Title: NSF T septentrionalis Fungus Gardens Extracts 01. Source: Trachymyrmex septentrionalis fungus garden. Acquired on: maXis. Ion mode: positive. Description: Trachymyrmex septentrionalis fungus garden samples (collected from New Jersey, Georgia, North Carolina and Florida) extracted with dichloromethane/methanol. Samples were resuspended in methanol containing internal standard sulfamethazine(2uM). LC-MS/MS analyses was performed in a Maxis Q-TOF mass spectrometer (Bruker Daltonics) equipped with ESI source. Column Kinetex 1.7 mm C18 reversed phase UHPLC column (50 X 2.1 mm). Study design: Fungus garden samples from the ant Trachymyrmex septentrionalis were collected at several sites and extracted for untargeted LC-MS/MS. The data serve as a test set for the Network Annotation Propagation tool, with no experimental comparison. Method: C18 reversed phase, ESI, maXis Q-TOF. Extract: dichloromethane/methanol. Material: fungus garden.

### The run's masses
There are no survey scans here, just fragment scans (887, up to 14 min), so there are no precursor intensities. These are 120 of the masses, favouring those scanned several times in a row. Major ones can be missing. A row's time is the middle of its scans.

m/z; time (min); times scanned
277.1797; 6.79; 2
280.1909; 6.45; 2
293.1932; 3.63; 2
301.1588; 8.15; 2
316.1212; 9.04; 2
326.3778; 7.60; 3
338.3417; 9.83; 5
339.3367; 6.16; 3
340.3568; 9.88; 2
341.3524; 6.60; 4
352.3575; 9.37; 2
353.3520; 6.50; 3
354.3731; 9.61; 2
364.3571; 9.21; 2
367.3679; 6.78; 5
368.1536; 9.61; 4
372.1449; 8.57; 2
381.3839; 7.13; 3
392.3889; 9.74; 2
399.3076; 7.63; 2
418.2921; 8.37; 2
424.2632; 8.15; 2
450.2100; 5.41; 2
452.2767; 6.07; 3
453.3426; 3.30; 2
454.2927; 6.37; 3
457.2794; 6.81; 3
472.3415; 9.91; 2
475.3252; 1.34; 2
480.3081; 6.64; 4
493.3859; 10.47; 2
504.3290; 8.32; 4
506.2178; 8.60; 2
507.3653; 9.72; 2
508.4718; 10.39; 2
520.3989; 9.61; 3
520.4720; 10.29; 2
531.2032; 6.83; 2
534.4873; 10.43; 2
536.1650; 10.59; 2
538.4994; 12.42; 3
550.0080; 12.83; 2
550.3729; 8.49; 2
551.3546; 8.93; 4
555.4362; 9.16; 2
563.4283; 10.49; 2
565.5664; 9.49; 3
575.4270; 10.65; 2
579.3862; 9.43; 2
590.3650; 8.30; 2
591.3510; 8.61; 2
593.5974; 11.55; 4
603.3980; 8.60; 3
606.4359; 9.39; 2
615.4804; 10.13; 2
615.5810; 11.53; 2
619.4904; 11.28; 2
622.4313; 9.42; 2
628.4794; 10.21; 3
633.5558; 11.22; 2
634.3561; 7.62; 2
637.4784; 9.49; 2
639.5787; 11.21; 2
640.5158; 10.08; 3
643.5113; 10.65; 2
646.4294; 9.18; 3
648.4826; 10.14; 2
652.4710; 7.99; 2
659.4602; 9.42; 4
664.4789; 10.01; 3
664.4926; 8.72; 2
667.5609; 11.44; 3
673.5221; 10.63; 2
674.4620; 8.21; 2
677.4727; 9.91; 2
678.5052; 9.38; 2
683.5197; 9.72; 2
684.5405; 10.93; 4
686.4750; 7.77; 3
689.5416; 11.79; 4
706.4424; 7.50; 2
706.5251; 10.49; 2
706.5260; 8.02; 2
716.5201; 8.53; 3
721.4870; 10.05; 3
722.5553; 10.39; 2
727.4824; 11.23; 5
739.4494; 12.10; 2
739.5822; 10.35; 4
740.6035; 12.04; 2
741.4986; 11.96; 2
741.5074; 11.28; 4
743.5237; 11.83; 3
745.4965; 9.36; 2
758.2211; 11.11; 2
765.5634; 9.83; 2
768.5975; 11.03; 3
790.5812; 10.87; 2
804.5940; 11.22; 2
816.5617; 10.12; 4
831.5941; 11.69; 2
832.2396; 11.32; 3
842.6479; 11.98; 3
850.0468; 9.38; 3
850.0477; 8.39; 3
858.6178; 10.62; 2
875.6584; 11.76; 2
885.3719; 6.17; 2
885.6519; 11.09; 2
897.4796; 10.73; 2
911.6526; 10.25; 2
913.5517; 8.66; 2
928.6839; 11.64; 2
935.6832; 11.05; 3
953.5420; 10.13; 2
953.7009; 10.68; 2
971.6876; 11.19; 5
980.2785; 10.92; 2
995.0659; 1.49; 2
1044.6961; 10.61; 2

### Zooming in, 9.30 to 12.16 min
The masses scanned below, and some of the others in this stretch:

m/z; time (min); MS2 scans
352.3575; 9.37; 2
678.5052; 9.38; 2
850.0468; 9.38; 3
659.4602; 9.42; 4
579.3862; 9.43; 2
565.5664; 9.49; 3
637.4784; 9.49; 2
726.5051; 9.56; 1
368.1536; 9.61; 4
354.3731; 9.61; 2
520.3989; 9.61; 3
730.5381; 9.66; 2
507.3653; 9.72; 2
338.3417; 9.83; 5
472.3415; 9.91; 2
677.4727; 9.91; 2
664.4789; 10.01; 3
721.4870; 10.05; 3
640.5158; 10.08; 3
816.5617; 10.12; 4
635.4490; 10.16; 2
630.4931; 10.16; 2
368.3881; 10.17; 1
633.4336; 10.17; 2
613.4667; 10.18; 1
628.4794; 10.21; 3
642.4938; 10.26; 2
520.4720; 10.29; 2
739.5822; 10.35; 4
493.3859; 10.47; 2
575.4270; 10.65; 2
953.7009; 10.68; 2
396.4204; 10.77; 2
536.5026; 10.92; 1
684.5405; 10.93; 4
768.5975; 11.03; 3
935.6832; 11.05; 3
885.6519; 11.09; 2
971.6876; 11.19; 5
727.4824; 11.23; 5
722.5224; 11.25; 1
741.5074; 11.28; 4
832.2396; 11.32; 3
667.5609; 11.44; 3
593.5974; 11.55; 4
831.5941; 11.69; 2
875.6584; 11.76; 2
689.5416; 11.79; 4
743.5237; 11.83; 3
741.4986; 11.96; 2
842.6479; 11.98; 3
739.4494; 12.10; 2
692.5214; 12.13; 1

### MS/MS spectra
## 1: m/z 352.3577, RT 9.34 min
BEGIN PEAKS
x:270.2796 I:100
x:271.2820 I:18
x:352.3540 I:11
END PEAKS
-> Ion C23H46NO+, likely [M+H]+ of C23H45NO; structure open.
Ranked candidates for C23H45NO [M+H]+:
0.25 N-cyclohexylheptadecanamide, CCCCCCCCCCCCCCCCC(=O)NC1CCCCC1
0.04 CCCCCCCCCCCCCCCC(=O)N(C)C1CCCCC1 (in silico)
0.71 none of these
Peaks:
m/z 352.3540 precursor
m/z 270.2796 C17H36NO+

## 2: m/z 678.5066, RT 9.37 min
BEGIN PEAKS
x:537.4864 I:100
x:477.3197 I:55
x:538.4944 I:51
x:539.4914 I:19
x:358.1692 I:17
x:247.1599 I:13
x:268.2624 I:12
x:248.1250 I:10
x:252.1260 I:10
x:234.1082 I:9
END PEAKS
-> phosphatidylethanolamine; PE 31:0; C36H72NO8P; [M+H]+.
Peaks:
m/z 537.4864 C34H65O4+
m/z 268.2624 C17H34NO+

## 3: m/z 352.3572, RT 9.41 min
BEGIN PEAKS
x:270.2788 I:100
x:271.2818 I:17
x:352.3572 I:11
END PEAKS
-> Ion C23H46NO+, likely [M+H]+ of C23H45NO; structure open.
Ranked candidates for C23H45NO [M+H]+:
0.25 N-cyclohexylheptadecanamide, CCCCCCCCCCCCCCCCC(=O)NC1CCCCC1
0.04 CCCCCCCCCCCCCCCC(=O)N(C)C1CCCCC1 (in silico)
0.71 none of these
Peaks:
m/z 352.3572 precursor
m/z 270.2788 C17H36NO+

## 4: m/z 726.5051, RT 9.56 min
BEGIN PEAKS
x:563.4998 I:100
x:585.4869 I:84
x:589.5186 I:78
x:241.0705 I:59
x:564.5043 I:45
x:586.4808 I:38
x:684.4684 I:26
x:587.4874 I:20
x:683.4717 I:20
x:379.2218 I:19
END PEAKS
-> phosphatidylethanolamine; PE 35:4; C40H72NO8P; [M+H]+.
Peaks:
m/z 684.4684 C38H69O8P+•
m/z 589.5186 C38H69O4+
m/z 586.4808 C37H64NO4+
m/z 585.4869 C38H65O4+

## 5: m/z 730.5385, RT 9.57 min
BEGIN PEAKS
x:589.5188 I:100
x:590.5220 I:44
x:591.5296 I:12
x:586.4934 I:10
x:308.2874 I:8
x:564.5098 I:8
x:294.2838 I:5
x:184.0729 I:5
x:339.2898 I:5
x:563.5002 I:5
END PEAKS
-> phosphatidylethanolamine; PE 35:2; C40H76NO8P; [M+H]+.
Peaks:
m/z 589.5188 C38H69O4+
m/z 586.4934 C34H69NO4P+
m/z 564.5098 C32H71NO4P+
m/z 563.5002 C36H67O4+
m/z 339.2898 C21H39O3+

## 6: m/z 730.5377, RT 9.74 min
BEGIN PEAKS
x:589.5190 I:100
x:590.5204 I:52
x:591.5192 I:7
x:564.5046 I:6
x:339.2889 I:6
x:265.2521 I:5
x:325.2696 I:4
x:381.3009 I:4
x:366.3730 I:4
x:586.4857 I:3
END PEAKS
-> Level 3: PE 35:2 | C40H76NO8P | [M+H]+.
Peaks:
m/z 589.5190 C38H69O4+
m/z 381.3009 C23H41O4+
m/z 339.2889 C21H39O3+
m/z 265.2521 C18H33O+

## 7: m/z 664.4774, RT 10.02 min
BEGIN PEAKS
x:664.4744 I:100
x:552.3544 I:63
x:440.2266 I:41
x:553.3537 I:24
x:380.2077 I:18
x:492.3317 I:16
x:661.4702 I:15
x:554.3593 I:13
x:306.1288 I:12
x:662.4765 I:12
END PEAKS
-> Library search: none. Formula candidates: C38H66NO8+ 0.53. The first would be C38H65NO8 as [M+H]+. If C38H66NO8+: assigned ions: 552.3544 C30H50NO8+, 492.3317 C28H46NO6+, 440.2266 C22H34NO8+, 380.2077 C20H30NO6+.

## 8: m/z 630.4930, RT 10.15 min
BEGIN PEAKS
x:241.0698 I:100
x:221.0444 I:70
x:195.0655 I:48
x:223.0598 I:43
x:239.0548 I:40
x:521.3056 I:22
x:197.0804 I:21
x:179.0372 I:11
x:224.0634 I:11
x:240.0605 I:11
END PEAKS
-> Best ion formula, uncertain: C35H68NO8+. A better scan would help confirm this.
Peaks:
m/z 241.0698 C11H13O6+
m/z 239.0548 C11H11O6+
m/z 223.0598 C11H11O5+
m/z 221.0444 C11H9O5+
m/z 197.0804 C10H13O4+
m/z 195.0655 C10H11O4+

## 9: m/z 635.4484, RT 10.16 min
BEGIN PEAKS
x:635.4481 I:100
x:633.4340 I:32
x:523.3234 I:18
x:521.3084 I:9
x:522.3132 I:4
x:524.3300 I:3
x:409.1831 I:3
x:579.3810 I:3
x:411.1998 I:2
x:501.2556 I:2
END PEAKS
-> Best ion formula, uncertain: C35H64NaO8+. Another ion of the same compound would help confirm this.

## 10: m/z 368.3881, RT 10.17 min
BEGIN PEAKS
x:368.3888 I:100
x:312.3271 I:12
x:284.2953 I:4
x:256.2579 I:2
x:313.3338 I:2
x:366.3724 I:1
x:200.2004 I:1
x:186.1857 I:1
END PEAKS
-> Ion C24H50NO+, likely [M+H]+ of C24H49NO; structure open.
Peaks:
m/z 368.3888 precursor
m/z 312.3271 C20H42NO+
m/z 284.2953 C18H38NO+
m/z 200.2004 C12H26NO+
m/z 186.1857 C11H24NO+

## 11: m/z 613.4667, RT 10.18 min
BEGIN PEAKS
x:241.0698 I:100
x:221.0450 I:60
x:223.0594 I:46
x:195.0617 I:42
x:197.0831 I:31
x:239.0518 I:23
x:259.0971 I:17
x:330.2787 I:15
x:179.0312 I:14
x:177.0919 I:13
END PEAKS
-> Best ion formula, uncertain: C35H65O8+. Another ion of the same compound would help confirm this.
Peaks:
m/z 259.0971 C15H15O4+
m/z 241.0698 C11H13O6+
m/z 223.0594 C11H11O5+
m/z 221.0450 C11H9O5+

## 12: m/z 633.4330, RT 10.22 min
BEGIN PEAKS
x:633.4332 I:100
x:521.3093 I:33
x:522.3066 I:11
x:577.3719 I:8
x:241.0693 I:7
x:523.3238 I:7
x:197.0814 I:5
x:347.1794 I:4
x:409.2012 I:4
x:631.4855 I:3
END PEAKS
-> Best ion formula, uncertain: C35H62NaO8+.
Peaks:
m/z 633.4332 precursor
m/z 577.3719 C31H54NaO8+
m/z 521.3093 C27H46NaO8+
m/z 241.0693 C11H13O6+
m/z 197.0814 C10H13O4+

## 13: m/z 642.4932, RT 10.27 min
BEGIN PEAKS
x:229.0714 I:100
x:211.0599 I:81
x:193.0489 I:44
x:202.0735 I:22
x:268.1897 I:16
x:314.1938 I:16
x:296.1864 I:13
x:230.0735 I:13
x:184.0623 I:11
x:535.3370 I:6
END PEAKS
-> Best ion formula, uncertain: C36H68NO8+. The call may need more than this one scan.
Peaks:
m/z 296.1864 C16H26NO4+
m/z 268.1897 C15H26NO3+
m/z 229.0714 C10H13O6+
m/z 211.0599 C10H11O5+
m/z 193.0489 C10H9O4+

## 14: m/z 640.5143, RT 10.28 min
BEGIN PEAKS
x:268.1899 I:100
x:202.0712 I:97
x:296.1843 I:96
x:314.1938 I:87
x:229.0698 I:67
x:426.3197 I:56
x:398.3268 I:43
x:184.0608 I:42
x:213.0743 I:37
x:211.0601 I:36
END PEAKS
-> Ion C37H70NO7+, likely [M+H]+ of C37H69NO7; structure open.
Peaks:
m/z 426.3197 C24H44NO5+
m/z 398.3268 C23H44NO4+
m/z 296.1843 C16H26NO4+
m/z 268.1899 C15H26NO3+
m/z 229.0698 C10H13O6+
m/z 211.0601 C10H11O5+
m/z 202.0712 C8H12NO5+
m/z 184.0608 C8H10NO4+

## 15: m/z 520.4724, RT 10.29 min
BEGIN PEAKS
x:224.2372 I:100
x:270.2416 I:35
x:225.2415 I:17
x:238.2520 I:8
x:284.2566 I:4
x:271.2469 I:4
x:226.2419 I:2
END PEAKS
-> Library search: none. Formula candidates: C33H62NO3+ 0.78. The first would be C33H61NO3 as [M+H]+. If C33H62NO3+: assigned product ions: 270.2416 C16H32NO2+, 238.2520 C16H32N+, 224.2372 C15H30N+.

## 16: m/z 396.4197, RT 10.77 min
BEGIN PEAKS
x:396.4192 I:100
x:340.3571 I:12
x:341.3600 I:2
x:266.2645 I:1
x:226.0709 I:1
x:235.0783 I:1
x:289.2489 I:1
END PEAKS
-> The ion is C26H54NO+.
Ranked candidates for C26H53NO [M+H]+:
0.18 N-butyldocosanamide, CCCCCCCCCCCCCCCCCCCCCC(=O)NCCCC
0.16 N-(2-methylpropyl)docosanamide, CCCCCCCCCCCCCCCCCCCCCC(=O)NCC(C)C
0.10 N-tert-butyldocosanamide, CCCCCCCCCCCCCCCCCCCCCC(=O)NC(C)(C)C
0.04 N-tert-butyl-6,6,8,8-tetramethyloctadecanamide, CCCCCCCCCCC(C)(C)CC(C)(C)CCCCC(=O)NC(C)(C)C
0.52 none of these
Peaks:
m/z 396.4192 precursor
m/z 340.3571 C22H46NO+

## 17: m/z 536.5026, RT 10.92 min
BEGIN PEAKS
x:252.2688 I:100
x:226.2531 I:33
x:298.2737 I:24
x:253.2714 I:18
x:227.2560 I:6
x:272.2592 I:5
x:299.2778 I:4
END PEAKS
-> The ion is C34H66NO3+.
Ranked candidates for C34H65NO3 [M+H]+:
0.28 2-(hexadecanoylamino)octadec-4-enoic acid, CCCCCCCCCCCCCC=CCC(NC(=O)CCCCCCCCCCCCCCC)C(=O)O
0.04 N-[(1E,3E)-1,2-dihydroxyoctadeca-1,3-dienyl]hexadecanamide, CCCCCCCCCCCCCCC=CC(O)=C(O)NC(=O)CCCCCCCCCCCCCCC
0.03 CCCCCCCCC=CCCCCCCCC(=O)NC(CCCCCCCCCCCCCC)C(=O)O (in silico)
0.65 none of these
Peaks:
m/z 298.2737 C18H36NO2+
m/z 272.2592 C16H34NO2+
m/z 252.2688 C17H34N+
m/z 226.2531 C15H32N+

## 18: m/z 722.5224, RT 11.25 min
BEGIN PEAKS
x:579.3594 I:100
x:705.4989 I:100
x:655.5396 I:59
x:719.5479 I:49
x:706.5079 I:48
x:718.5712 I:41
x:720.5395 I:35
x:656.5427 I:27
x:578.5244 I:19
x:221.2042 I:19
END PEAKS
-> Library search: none. Formula candidates: C38H78NO7P2+ 0.28.

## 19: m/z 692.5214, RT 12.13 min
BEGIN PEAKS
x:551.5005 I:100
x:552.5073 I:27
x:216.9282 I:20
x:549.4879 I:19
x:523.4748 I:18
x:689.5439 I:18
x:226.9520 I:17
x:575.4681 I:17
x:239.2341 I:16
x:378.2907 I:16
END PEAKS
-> [M+H]+ of PE 32:0, C37H74NO8P (rule-based lipid annotation).
Peaks:
m/z 575.4681 C36H63O5+
m/z 551.5005 C35H67O4+
m/z 549.4879 C35H65O4+
m/z 523.4748 C36H61NO+•

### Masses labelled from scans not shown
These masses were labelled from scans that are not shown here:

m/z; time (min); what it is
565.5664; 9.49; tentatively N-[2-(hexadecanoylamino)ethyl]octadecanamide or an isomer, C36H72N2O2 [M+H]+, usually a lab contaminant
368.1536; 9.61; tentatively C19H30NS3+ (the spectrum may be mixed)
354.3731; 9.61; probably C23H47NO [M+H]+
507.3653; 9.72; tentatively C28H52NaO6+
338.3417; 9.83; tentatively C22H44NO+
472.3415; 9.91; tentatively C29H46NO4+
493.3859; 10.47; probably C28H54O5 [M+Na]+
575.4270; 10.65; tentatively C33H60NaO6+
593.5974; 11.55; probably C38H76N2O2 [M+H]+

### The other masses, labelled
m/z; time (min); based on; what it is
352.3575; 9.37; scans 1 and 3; probably C23H45NO [M+H]+
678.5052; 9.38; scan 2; PE 31:0, C36H72NO8P [M+H]+
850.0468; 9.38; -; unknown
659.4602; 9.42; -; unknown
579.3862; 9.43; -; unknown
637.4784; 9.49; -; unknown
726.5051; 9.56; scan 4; PE 35:4, C40H72NO8P [M+H]+
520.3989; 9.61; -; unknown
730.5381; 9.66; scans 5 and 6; PE 35:2, C40H76NO8P [M+H]+
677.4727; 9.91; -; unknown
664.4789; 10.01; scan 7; unknown
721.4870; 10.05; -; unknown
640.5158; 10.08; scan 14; probably C37H69NO7 [M+H]+
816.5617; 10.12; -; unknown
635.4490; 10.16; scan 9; tentatively C35H64NaO8+
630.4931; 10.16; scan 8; tentatively C35H68NO8+
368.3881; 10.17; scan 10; probably C24H49NO [M+H]+
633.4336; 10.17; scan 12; tentatively C35H62NaO8+
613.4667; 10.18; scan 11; tentatively C35H65O8+
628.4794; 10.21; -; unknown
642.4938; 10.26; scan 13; tentatively C36H68NO8+
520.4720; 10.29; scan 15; unknown
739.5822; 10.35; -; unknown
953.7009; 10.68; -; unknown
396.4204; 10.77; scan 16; C26H54NO+
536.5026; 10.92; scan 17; C34H66NO3+
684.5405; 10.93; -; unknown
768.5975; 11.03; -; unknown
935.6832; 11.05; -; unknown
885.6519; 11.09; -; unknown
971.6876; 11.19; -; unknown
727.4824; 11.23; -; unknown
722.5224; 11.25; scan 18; unknown
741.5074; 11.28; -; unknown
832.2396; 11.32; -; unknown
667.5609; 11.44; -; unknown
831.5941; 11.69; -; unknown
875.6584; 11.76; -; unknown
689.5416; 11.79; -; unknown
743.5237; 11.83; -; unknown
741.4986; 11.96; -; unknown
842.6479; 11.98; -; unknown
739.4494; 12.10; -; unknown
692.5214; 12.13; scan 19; PE 32:0, C37H74NO8P [M+H]+